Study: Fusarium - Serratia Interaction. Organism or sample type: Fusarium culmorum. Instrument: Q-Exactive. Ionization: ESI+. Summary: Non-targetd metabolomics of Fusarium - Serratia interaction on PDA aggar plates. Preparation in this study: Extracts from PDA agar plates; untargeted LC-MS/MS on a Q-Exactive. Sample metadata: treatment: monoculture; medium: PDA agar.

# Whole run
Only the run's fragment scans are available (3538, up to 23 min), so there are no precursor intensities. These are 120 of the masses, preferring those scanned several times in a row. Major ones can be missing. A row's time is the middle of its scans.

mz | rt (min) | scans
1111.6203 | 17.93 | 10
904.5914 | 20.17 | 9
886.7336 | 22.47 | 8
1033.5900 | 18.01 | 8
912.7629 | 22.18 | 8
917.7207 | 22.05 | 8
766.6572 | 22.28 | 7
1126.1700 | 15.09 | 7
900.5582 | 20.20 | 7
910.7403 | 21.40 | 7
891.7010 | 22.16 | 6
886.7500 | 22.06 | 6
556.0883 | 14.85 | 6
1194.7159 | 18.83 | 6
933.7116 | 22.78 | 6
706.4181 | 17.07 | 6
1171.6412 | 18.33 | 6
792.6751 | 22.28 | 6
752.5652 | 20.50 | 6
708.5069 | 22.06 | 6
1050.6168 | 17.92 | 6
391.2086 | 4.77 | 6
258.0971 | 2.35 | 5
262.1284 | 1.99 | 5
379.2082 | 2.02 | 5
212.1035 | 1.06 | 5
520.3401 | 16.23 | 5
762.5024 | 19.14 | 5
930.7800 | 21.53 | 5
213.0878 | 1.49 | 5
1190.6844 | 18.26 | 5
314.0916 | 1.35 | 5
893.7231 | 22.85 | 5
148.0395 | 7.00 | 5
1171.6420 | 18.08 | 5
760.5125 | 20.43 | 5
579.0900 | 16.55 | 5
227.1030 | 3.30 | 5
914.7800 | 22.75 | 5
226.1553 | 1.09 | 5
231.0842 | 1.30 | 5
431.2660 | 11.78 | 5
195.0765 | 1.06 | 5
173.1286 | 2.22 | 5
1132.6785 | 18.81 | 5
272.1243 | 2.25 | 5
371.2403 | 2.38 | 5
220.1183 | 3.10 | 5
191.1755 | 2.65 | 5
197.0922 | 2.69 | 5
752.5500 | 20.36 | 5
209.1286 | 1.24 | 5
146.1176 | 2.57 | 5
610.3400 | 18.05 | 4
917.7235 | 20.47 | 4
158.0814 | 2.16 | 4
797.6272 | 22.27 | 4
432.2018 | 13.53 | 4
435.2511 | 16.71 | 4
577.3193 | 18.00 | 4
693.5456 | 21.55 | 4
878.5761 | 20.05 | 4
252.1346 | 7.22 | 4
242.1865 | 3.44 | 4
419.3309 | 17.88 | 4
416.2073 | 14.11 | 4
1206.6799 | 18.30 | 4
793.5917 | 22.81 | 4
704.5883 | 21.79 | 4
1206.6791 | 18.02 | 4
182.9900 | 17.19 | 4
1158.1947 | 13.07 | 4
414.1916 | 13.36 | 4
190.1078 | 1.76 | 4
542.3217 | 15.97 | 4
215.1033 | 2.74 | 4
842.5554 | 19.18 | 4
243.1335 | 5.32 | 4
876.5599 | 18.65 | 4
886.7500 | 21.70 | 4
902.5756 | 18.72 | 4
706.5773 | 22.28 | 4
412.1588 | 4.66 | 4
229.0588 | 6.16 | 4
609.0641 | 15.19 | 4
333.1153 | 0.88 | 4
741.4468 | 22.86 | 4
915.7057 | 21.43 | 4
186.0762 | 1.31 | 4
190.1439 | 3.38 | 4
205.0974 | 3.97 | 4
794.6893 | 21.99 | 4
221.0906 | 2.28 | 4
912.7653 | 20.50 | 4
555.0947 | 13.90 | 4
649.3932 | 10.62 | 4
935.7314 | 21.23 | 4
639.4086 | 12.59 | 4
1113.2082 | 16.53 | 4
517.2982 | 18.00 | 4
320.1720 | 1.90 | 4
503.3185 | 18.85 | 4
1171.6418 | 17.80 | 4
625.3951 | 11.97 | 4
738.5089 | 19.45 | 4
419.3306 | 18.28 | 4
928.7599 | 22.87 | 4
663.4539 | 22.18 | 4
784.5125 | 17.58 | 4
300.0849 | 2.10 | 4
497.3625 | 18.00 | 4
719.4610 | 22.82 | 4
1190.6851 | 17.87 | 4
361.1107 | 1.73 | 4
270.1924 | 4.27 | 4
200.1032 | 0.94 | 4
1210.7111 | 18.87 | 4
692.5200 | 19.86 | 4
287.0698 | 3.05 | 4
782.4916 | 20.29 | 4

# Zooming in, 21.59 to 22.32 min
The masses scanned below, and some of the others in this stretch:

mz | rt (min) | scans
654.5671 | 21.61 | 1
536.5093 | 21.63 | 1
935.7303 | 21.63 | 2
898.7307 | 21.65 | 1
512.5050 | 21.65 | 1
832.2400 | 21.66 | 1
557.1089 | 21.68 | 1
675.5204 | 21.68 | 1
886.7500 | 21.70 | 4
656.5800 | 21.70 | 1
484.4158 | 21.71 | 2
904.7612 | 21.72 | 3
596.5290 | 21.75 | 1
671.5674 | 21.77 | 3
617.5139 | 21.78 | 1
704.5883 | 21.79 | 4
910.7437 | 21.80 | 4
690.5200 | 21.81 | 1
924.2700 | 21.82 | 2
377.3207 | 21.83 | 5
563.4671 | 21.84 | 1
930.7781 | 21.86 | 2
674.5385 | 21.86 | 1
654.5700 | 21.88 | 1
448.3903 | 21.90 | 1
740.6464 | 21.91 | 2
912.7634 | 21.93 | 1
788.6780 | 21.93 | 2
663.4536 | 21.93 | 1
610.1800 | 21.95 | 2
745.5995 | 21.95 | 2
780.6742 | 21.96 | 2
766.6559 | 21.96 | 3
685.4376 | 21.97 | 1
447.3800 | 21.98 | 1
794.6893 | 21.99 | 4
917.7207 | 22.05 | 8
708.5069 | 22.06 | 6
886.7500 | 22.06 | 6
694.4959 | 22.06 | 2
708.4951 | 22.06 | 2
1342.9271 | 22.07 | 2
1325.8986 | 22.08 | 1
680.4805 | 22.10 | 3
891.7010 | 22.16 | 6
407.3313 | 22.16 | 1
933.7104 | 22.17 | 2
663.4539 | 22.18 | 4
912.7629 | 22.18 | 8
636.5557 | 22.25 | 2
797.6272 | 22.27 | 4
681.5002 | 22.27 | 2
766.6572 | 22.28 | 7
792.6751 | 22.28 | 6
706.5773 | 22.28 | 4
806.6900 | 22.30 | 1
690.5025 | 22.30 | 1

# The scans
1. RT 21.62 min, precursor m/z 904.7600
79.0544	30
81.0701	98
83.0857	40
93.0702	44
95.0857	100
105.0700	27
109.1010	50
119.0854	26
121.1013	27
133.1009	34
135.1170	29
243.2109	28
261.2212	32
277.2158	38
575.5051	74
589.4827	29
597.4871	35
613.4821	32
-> Tentative composition C55H102NO8+.
Peak formulas, by exact mass: 589.4827 = C37H65O5+ | 575.5051 = C37H67O4+ | 277.2158 = C18H29O2+ | 261.2212 = C18H29O+ | 243.2109 = C18H27+ | 135.1170 = C10H15+ | 133.1009 = C10H13+ | 121.1013 = C9H13+ | 119.0854 = C9H11+ | 109.1010 = C8H13+ | 105.0700 = C8H9+ | 95.0857 = C7H11+ | 93.0702 = C7H9+ | 83.0857 = C6H11+ | 81.0701 = C6H9+ | 79.0544 = C6H7+

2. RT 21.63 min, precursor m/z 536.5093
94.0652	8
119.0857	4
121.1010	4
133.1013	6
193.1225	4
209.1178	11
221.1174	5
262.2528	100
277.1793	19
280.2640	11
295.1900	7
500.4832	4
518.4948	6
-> By mass alone: 133.1013 C10H13+, 94.0652 C6H8N+.

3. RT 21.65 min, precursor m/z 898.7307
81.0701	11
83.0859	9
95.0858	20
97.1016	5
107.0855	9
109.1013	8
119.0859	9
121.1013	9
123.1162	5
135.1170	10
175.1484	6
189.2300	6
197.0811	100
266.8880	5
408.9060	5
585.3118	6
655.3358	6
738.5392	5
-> By mass alone: 135.1170 C10H15+, 123.1162 C9H15+, 121.1013 C9H13+, 119.0859 C9H11+, 109.1013 C8H13+, 107.0855 C8H11+, 97.1016 C7H13+, 95.0858 C7H11+, 83.0859 C6H11+, 81.0701 C6H9+.

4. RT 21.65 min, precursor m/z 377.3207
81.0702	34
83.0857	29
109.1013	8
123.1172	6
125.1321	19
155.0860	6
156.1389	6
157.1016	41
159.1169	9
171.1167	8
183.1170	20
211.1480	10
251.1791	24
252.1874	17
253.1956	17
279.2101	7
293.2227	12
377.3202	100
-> Ion formula C28H41+; adduct and structure open. Class: Steroids and steroid derivatives.
Chance of each structure: CC(C)C(C)C=CC(C)C1CCC2C3=CC=C4C=CCCC4(C)C3=CCC21C as [M+H]+, p=10% | 1alpha-hydroxyvitamin D2, C=C1C(=CC=C2CCCC3(C)C2CCC3C(C)C=CC(C)C(C)C)CC(O)CC1O as [M+H-2H2O]+, p=3% | something else, p=87%
Peak formulas, by exact mass: 377.3202 = C28H41+ (precursor) | 279.2101 = C21H27+ | 253.1956 = C19H25+ | 252.1874 = C19H24+• | 251.1791 = C19H23+ | 211.1480 = C16H19+ | 183.1170 = C14H15+ | 171.1167 = C13H15+ | 159.1169 = C12H15+ | 157.1016 = C12H13+ | 155.0860 = C12H11+ | 125.1321 = C9H17+ | 123.1172 = C9H15+ | 109.1013 = C8H13+ | 83.0857 = C6H11+ | 81.0702 = C6H9+

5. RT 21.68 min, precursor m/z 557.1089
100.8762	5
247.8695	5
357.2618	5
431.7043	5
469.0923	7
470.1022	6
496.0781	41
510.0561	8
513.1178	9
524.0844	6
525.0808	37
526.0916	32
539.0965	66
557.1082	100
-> Ion formula C30H21O11+; adduct and structure open.
Peak formulas, by exact mass: 557.1082 = C30H21O11+ (precursor) | 539.0965 = C30H19O10+ | 526.0916 = C29H18O10+• | 525.0808 = C29H17O10+ | 513.1178 = C29H21O9+ | 496.0781 = C28H16O9+• | 469.0923 = C27H17O8+

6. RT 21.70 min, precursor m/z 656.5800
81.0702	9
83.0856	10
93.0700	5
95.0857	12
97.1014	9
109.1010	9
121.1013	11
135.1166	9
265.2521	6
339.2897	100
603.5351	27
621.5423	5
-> By mass alone: 135.1166 C10H15+, 121.1013 C9H13+, 109.1010 C8H13+, 97.1014 C7H13+, 95.0857 C7H11+, 83.0856 C6H11+, 81.0702 C6H9+. Formula candidates: C39H78NO6+, score 0.45.

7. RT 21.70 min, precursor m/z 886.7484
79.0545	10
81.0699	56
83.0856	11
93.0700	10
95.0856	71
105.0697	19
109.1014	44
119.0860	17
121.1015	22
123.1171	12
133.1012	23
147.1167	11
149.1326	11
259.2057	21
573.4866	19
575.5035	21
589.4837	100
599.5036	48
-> Tentative composition C55H100NO7+.
Peak formulas, by exact mass: 599.5036 = C39H67O4+ | 589.4837 = C37H65O5+ | 575.5035 = C37H67O4+ | 573.4866 = C37H65O4+ | 259.2057 = C18H27O+ | 149.1326 = C11H17+ | 147.1167 = C11H15+ | 133.1012 = C10H13+ | 123.1171 = C9H15+ | 121.1015 = C9H13+ | 119.0860 = C9H11+ | 109.1014 = C8H13+ | 105.0697 = C8H9+ | 95.0856 = C7H11+ | 93.0700 = C7H9+ | 83.0856 = C6H11+ | 81.0699 = C6H9+ | 79.0545 = C6H7+

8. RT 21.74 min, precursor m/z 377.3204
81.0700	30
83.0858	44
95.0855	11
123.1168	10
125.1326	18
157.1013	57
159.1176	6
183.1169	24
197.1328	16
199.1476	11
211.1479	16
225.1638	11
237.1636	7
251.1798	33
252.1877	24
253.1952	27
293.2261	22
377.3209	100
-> Ion formula C28H41+; adduct and structure open. Class: Steroids and steroid derivatives.
Chance of each structure: CC(C)C(C)C=CC(C)C1CCC2C3=CC=C4C=CCCC4(C)C3=CCC21C as [M+H]+, p=10% | 1alpha-hydroxyvitamin D2, C=C1C(=CC=C2CCCC3(C)C2CCC3C(C)C=CC(C)C(C)C)CC(O)CC1O as [M+H-2H2O]+, p=3% | something else, p=87%
Peak formulas, by exact mass: 377.3209 = C28H41+ (precursor) | 293.2261 = C22H29+ | 253.1952 = C19H25+ | 252.1877 = C19H24+• | 251.1798 = C19H23+ | 237.1636 = C18H21+ | 225.1638 = C17H21+ | 211.1479 = C16H19+ | 199.1476 = C15H19+ | 197.1328 = C15H17+ | 183.1169 = C14H15+ | 159.1176 = C12H15+ | 157.1013 = C12H13+ | 125.1326 = C9H17+ | 123.1168 = C9H15+ | 95.0855 = C7H11+ | 83.0858 = C6H11+ | 81.0700 = C6H9+

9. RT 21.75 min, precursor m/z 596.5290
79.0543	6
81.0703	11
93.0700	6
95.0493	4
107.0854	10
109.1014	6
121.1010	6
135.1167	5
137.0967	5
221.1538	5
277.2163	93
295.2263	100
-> By mass alone: 121.1010 C9H13+, 109.1014 C8H13+, 107.0854 C8H11+, 93.0700 C7H9+, 81.0703 C6H9+, 79.0543 C6H7+.

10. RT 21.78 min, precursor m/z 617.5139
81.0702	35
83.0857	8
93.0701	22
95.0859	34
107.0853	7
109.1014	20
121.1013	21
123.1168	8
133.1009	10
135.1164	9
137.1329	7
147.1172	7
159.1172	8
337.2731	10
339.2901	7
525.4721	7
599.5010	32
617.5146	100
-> Tentative composition C39H69O5+.
Peak formulas, by exact mass: 617.5146 = C39H69O5+ (precursor) | 599.5010 = C39H67O4+ | 339.2901 = C21H39O3+ | 337.2731 = C21H37O3+ | 159.1172 = C12H15+ | 147.1172 = C11H15+ | 137.1329 = C10H17+ | 135.1164 = C10H15+ | 133.1009 = C10H13+ | 123.1168 = C9H15+ | 121.1013 = C9H13+ | 109.1014 = C8H13+ | 107.0853 = C8H11+ | 95.0859 = C7H11+ | 93.0701 = C7H9+ | 83.0857 = C6H11+ | 81.0702 = C6H9+

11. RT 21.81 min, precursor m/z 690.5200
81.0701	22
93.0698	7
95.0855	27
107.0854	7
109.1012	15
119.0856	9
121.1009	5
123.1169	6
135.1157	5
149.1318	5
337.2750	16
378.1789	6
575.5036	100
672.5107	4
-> By mass alone: 123.1169 C9H15+, 119.0856 C9H11+, 109.1012 C8H13+, 107.0854 C8H11+, 95.0855 C7H11+, 93.0698 C7H9+, 81.0701 C6H9+.

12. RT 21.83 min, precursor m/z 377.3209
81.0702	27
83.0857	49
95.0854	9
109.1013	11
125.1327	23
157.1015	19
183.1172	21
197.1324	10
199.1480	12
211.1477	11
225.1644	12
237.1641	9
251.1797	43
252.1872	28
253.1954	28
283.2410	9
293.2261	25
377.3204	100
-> Ion formula C28H41+; adduct and structure open.
Chance of each structure: CC(C)C(C)C=CC(C)C1CCC2C3=CC=C4C=CCCC4(C)C3=CCC21C as [M+H]+, p=10% | 1alpha-hydroxyvitamin D2, C=C1C(=CC=C2CCCC3(C)C2CCC3C(C)C=CC(C)C(C)C)CC(O)CC1O as [M+H-2H2O]+, p=3% | something else, p=87%
Peak formulas, by exact mass: 377.3204 = C28H41+ (precursor) | 293.2261 = C22H29+ | 283.2410 = C21H31+ | 253.1954 = C19H25+ | 252.1872 = C19H24+• | 251.1797 = C19H23+ | 237.1641 = C18H21+ | 225.1644 = C17H21+ | 211.1477 = C16H19+ | 199.1480 = C15H19+ | 197.1324 = C15H17+ | 183.1172 = C14H15+ | 157.1015 = C12H13+ | 125.1327 = C9H17+ | 109.1013 = C8H13+ | 95.0854 = C7H11+ | 83.0857 = C6H11+ | 81.0702 = C6H9+

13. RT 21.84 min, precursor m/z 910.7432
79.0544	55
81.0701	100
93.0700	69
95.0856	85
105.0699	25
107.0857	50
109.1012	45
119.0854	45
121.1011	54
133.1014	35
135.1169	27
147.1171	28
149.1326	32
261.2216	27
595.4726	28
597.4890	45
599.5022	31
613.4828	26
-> Ion formula C57H100NO7+; adduct and structure open.
Peak formulas, by exact mass: 613.4828 = C39H65O5+ | 599.5022 = C39H67O4+ | 597.4890 = C39H65O4+ | 595.4726 = C39H63O4+ | 261.2216 = C18H29O+ | 149.1326 = C11H17+ | 147.1171 = C11H15+ | 135.1169 = C10H15+ | 133.1014 = C10H13+ | 121.1011 = C9H13+ | 119.0854 = C9H11+ | 109.1012 = C8H13+ | 107.0857 = C8H11+ | 105.0699 = C8H9+ | 95.0856 = C7H11+ | 93.0700 = C7H9+ | 81.0701 = C6H9+ | 79.0544 = C6H7+

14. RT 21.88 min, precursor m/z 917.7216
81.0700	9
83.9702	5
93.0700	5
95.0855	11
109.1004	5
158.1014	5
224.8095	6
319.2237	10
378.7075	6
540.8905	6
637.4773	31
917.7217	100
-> Tentative composition C57H98NaO7+.
Peak formulas, by exact mass: 917.7217 = C57H98NaO7+ (precursor) | 637.4773 = C39H66NaO5+ | 319.2237 = C18H32NaO3+ | 109.1004 = C8H13+ | 95.0855 = C7H11+ | 93.0700 = C7H9+ | 81.0700 = C6H9+

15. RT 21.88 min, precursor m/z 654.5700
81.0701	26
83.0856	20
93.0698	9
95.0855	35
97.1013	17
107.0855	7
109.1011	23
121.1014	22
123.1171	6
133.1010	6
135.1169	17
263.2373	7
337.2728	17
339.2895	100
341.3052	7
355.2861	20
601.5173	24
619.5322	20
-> Tentative composition C39H76NO6+.
Peak formulas, by exact mass: 619.5322 = C39H71O5+ | 601.5173 = C39H69O4+ | 355.2861 = C21H39O4+ | 341.3052 = C21H41O3+ | 339.2895 = C21H39O3+ | 337.2728 = C21H37O3+ | 263.2373 = C18H31O+ | 135.1169 = C10H15+ | 133.1010 = C10H13+ | 123.1171 = C9H15+ | 121.1014 = C9H13+ | 109.1011 = C8H13+ | 107.0855 = C8H11+ | 97.1013 = C7H13+ | 95.0855 = C7H11+ | 93.0698 = C7H9+ | 83.0856 = C6H11+ | 81.0701 = C6H9+

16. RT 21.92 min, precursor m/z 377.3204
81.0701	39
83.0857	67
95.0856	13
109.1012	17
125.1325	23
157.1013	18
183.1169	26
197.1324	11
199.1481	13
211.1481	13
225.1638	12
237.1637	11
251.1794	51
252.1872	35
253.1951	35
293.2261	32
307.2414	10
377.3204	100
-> Ion formula C28H41+; adduct and structure open.
Chance of each structure: CC(C)C(C)C=CC(C)C1CCC2C3=CC=C4C=CCCC4(C)C3=CCC21C as [M+H]+, p=10% | 1alpha-hydroxyvitamin D2, C=C1C(=CC=C2CCCC3(C)C2CCC3C(C)C=CC(C)C(C)C)CC(O)CC1O as [M+H-2H2O]+, p=3% | something else, p=87%
Peak formulas, by exact mass: 377.3204 = C28H41+ (precursor) | 307.2414 = C23H31+ | 293.2261 = C22H29+ | 253.1951 = C19H25+ | 252.1872 = C19H24+• | 251.1794 = C19H23+ | 237.1637 = C18H21+ | 225.1638 = C17H21+ | 211.1481 = C16H19+ | 199.1481 = C15H19+ | 197.1324 = C15H17+ | 183.1169 = C14H15+ | 157.1013 = C12H13+ | 125.1325 = C9H17+ | 109.1012 = C8H13+ | 95.0856 = C7H11+ | 83.0857 = C6H11+ | 81.0701 = C6H9+

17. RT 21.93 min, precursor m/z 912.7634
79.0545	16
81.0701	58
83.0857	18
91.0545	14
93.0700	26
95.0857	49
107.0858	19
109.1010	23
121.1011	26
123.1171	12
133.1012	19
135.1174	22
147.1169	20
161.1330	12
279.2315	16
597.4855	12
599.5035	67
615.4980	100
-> Tentative composition C57H102NO7+.
Peak formulas, by exact mass: 615.4980 = C39H67O5+ | 599.5035 = C39H67O4+ | 597.4855 = C39H65O4+ | 279.2315 = C18H31O2+ | 161.1330 = C12H17+ | 147.1169 = C11H15+ | 135.1174 = C10H15+ | 133.1012 = C10H13+ | 123.1171 = C9H15+ | 121.1011 = C9H13+ | 109.1010 = C8H13+ | 107.0858 = C8H11+ | 95.0857 = C7H11+ | 93.0700 = C7H9+ | 91.0545 = C7H7+ | 83.0857 = C6H11+ | 81.0701 = C6H9+ | 79.0545 = C6H7+

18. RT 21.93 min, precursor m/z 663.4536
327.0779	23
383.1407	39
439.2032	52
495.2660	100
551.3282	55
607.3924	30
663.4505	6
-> Putatively Tris(2,4-di-tert-butylphenyl)phosphate (C42H63O4P, [M+H]+): CC(C)(C)c1ccc(OP(=O)(Oc2ccc(C(C)(C)C)cc2C(C)(C)C)Oc2ccc(C(C)(C)C)cc2C(C)(C)C)c(C(C)(C)C)c1. Class: Organic acids and derivatives / Organic phosphoric acids and derivatives.
Peak formulas, by exact mass: 663.4505 = C42H64O4P+ (precursor) | 607.3924 = C38H56O4P+ | 551.3282 = C34H48O4P+ | 495.2660 = C30H40O4P+ | 439.2032 = C26H32O4P+ | 383.1407 = C22H24O4P+

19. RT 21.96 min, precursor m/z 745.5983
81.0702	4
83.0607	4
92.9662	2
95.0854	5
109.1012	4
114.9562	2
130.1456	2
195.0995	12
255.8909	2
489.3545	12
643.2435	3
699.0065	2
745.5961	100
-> Tentative composition C44H82NaO7+.
Peak formulas, by exact mass: 745.5961 = C44H82NaO7+ (precursor) | 489.3545 = C28H50NaO5+ | 195.0995 = C9H16NaO3+ | 109.1012 = C8H13+ | 95.0854 = C7H11+ | 81.0702 = C6H9+

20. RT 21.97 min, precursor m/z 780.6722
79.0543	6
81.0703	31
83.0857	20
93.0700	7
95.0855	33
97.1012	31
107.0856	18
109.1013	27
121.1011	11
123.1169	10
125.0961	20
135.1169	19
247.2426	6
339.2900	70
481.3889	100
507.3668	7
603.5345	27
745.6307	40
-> Ion C47H90NO7+, likely [M+NH4]+ of C47H86O7; structure open. Class: Glycerolipids.
Peak formulas, by exact mass: 745.6307 = C47H85O6+ | 603.5345 = C39H71O4+ | 481.3889 = C29H53O5+ | 339.2900 = C21H39O3+ | 247.2426 = C18H31+ | 135.1169 = C10H15+ | 125.0961 = C8H13O+ | 123.1169 = C9H15+ | 121.1011 = C9H13+ | 109.1013 = C8H13+ | 107.0856 = C8H11+ | 97.1012 = C7H13+ | 95.0855 = C7H11+ | 93.0700 = C7H9+ | 83.0857 = C6H11+ | 81.0703 = C6H9+ | 79.0543 = C6H7+

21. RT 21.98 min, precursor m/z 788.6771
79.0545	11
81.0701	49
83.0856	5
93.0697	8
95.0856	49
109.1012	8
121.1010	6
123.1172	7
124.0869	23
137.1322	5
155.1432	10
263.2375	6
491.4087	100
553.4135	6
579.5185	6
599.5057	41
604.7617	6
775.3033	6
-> triacylglycerol; TG 46:4; C49H86O6; [M+NH4]+. Only the total of carbons and double bonds is known.
Peak formulas, by exact mass: 599.5057 = C39H67O4+ | 491.4087 = C31H55O4+ | 263.2375 = C18H31O+ | 155.1432 = C10H19O+ | 137.1322 = C10H17+ | 123.1172 = C9H15+ | 121.1010 = C9H13+ | 109.1012 = C8H13+ | 95.0856 = C7H11+ | 93.0697 = C7H9+ | 83.0856 = C6H11+ | 81.0701 = C6H9+ | 79.0545 = C6H7+

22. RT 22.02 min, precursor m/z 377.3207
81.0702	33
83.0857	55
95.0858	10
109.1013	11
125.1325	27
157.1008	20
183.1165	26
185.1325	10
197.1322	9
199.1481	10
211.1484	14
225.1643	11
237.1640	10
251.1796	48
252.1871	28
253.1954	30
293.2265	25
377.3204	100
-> Ion formula C28H41+; adduct and structure open. Class: Steroids and steroid derivatives.
Chance of each structure: CC(C)C(C)C=CC(C)C1CCC2C3=CC=C4C=CCCC4(C)C3=CCC21C as [M+H]+, p=10% | 1alpha-hydroxyvitamin D2, C=C1C(=CC=C2CCCC3(C)C2CCC3C(C)C=CC(C)C(C)C)CC(O)CC1O as [M+H-2H2O]+, p=3% | something else, p=87%
Peak formulas, by exact mass: 377.3204 = C28H41+ (precursor) | 293.2265 = C22H29+ | 253.1954 = C19H25+ | 252.1871 = C19H24+• | 251.1796 = C19H23+ | 237.1640 = C18H21+ | 225.1643 = C17H21+ | 211.1484 = C16H19+ | 199.1481 = C15H19+ | 197.1322 = C15H17+ | 185.1325 = C14H17+ | 183.1165 = C14H15+ | 157.1008 = C12H13+ | 125.1325 = C9H17+ | 109.1013 = C8H13+ | 95.0858 = C7H11+ | 83.0857 = C6H11+ | 81.0702 = C6H9+

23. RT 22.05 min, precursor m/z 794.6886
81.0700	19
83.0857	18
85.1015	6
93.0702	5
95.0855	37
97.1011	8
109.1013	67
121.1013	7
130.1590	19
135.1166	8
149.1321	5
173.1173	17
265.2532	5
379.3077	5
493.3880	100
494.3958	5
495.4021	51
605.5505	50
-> Tentative composition C48H92NO7+.
Peak formulas, by exact mass: 605.5505 = C39H73O4+ | 495.4021 = C30H55O5+ | 493.3880 = C30H53O5+ | 265.2532 = C18H33O+ | 173.1173 = C9H17O3+ | 149.1321 = C11H17+ | 135.1166 = C10H15+ | 121.1013 = C9H13+ | 109.1013 = C8H13+ | 97.1011 = C7H13+ | 95.0855 = C7H11+ | 93.0702 = C7H9+ | 85.1015 = C6H13+ | 83.0857 = C6H11+ | 81.0700 = C6H9+

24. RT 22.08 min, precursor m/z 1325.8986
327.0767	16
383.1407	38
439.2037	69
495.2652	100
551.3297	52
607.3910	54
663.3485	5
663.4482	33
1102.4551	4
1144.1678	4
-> Ion C84H127O8P2+, likely [2M+H]+ of C42H63O4P; structure open. This ion alone may not settle the call.

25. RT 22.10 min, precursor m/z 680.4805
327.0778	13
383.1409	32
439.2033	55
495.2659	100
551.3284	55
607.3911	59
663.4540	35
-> Comes out with scan 24, and the two masses fit one molecule, C42H63O4P, as [2M+H]+ there and [M+NH4]+ here. Likely Tris(2,4-di-tert-butylphenyl)phosphate, CC(C)(C)c1ccc(OP(=O)(Oc2ccc(C(C)(C)C)cc2C(C)(C)C)Oc2ccc(C(C)(C)C)cc2C(C)(C)C)c(C(C)(C)C)c1 (C42H63O4P, [M+NH4]+). Class: Organic phosphoric acids and derivatives.
Chance of each structure for C42H63O4P [M+NH4]+: Tris(2,4-di-tert-butylphenyl)phosphate, CC(C)(C)c1ccc(OP(=O)(Oc2ccc(C(C)(C)C)cc2C(C)(C)C)Oc2ccc(C(C)(C)C)cc2C(C)(C)C)c(C(C)(C)C)c1, p=84% | something else, p=16%
Peak formulas, by exact mass: 663.4540 = C42H64O4P+ | 607.3911 = C38H56O4P+ | 551.3284 = C34H48O4P+ | 495.2659 = C30H40O4P+ | 439.2033 = C26H32O4P+ | 383.1409 = C22H24O4P+ | 327.0778 = C18H16O4P+

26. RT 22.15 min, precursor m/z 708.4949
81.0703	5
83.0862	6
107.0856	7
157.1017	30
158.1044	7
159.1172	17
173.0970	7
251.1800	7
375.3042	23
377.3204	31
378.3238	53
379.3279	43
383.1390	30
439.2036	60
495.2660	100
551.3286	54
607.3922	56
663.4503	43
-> By mass alone: 159.1172 C12H15+, 157.1017 C12H13+, 107.0856 C8H11+, 83.0862 C6H11+, 81.0703 C6H9+.

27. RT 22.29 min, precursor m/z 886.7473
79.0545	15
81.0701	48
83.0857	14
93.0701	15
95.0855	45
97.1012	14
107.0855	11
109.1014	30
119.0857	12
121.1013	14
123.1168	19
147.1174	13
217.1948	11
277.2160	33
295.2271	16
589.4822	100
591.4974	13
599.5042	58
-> Tentative composition C55H100NO7+.
Peak formulas, by exact mass: 599.5042 = C39H67O4+ | 591.4974 = C37H67O5+ | 589.4822 = C37H65O5+ | 295.2271 = C18H31O3+ | 277.2160 = C18H29O2+ | 217.1948 = C16H25+ | 147.1174 = C11H15+ | 123.1168 = C9H15+ | 121.1013 = C9H13+ | 119.0857 = C9H11+ | 109.1014 = C8H13+ | 107.0855 = C8H11+ | 97.1012 = C7H13+ | 95.0855 = C7H11+ | 93.0701 = C7H9+ | 83.0857 = C6H11+ | 81.0701 = C6H9+ | 79.0545 = C6H7+

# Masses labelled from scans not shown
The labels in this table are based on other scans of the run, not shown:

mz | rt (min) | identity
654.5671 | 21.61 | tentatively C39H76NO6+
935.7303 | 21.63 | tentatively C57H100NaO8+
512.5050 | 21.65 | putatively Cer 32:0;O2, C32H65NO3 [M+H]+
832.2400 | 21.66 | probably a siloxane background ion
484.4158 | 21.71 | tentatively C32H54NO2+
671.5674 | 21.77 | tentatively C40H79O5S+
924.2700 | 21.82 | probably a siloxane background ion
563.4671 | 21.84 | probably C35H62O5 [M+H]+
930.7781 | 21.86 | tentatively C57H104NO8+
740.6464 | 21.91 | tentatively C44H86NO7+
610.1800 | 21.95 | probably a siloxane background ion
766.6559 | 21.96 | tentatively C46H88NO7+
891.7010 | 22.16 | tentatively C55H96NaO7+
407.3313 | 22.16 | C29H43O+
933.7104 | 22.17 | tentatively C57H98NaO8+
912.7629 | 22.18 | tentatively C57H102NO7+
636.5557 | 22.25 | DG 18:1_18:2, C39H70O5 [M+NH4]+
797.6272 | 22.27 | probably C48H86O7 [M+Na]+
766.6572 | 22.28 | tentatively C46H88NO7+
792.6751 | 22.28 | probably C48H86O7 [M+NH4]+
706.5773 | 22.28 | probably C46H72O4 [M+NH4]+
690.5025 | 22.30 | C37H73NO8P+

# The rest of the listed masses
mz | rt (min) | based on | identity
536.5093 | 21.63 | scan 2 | unassigned
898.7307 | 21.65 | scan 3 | unassigned
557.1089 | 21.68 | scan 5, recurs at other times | C30H21O11+ (perhaps background, or a peak's tail)
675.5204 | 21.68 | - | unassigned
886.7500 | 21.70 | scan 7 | tentatively C55H100NO7+
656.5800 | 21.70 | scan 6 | unassigned
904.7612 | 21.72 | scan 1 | tentatively C55H102NO8+
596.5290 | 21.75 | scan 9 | unassigned
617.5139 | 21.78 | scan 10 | tentatively C39H69O5+
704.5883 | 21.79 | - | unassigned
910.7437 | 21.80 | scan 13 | C57H100NO7+
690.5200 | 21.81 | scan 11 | unassigned
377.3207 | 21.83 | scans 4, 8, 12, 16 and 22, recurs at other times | C28H41+ (perhaps background, or a peak's tail)
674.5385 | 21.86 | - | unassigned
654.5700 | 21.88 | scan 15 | tentatively C39H76NO6+
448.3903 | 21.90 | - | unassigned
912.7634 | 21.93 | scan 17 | tentatively C57H102NO7+
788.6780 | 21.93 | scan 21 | TG 46:4, C49H86O6 [M+NH4]+
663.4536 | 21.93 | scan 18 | putatively Tris(2,4-di-tert-butylphenyl)phosphate, C42H63O4P [M+H]+, usually a lab contaminant
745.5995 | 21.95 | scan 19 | tentatively C44H82NaO7+
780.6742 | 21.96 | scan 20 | probably C47H86O7 [M+NH4]+
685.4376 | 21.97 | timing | probably [M+Na]+ of the molecule that gives 663.4536 (putatively Tris(2,4-di-tert-butylphenyl)phosphate), usually a lab contaminant
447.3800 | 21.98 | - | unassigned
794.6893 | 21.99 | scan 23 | tentatively C48H92NO7+
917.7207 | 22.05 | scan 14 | tentatively C57H98NaO7+
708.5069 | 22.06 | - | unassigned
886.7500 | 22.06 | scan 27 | tentatively C55H100NO7+
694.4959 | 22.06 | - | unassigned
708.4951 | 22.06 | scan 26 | unassigned
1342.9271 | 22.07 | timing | probably [2M+NH4]+ of the molecule that gives 680.4805 (likely Tris(2,4-di-tert-butylphenyl)phosphate), usually a lab contaminant
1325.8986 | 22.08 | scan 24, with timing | probably [2M+H]+ of the molecule that gives 680.4805 (likely Tris(2,4-di-tert-butylphenyl)phosphate), usually a lab contaminant
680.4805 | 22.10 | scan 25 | likely Tris(2,4-di-tert-butylphenyl)phosphate, C42H63O4P [M+NH4]+, usually a lab contaminant
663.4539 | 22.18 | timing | probably [M+H]+ of the molecule that gives 680.4805 (likely Tris(2,4-di-tert-butylphenyl)phosphate), usually a lab contaminant
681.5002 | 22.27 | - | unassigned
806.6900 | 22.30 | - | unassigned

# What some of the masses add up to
- At 21.93 min, 2 masses probably come from one molecule, putatively Tris(2,4-di-tert-butylphenyl)phosphate (C42H63O4P), usually a lab contaminant: 663.4536 [M+H]+ and 685.4376 [M+Na]+.
- At 22.10 min, 4 masses probably come from one molecule, likely Tris(2,4-di-tert-butylphenyl)phosphate (C42H63O4P), usually a lab contaminant: 680.4805 [M+NH4]+, 663.4539 [M+H]+, 1325.8986 [2M+H]+ and 1342.9271 [2M+NH4]+.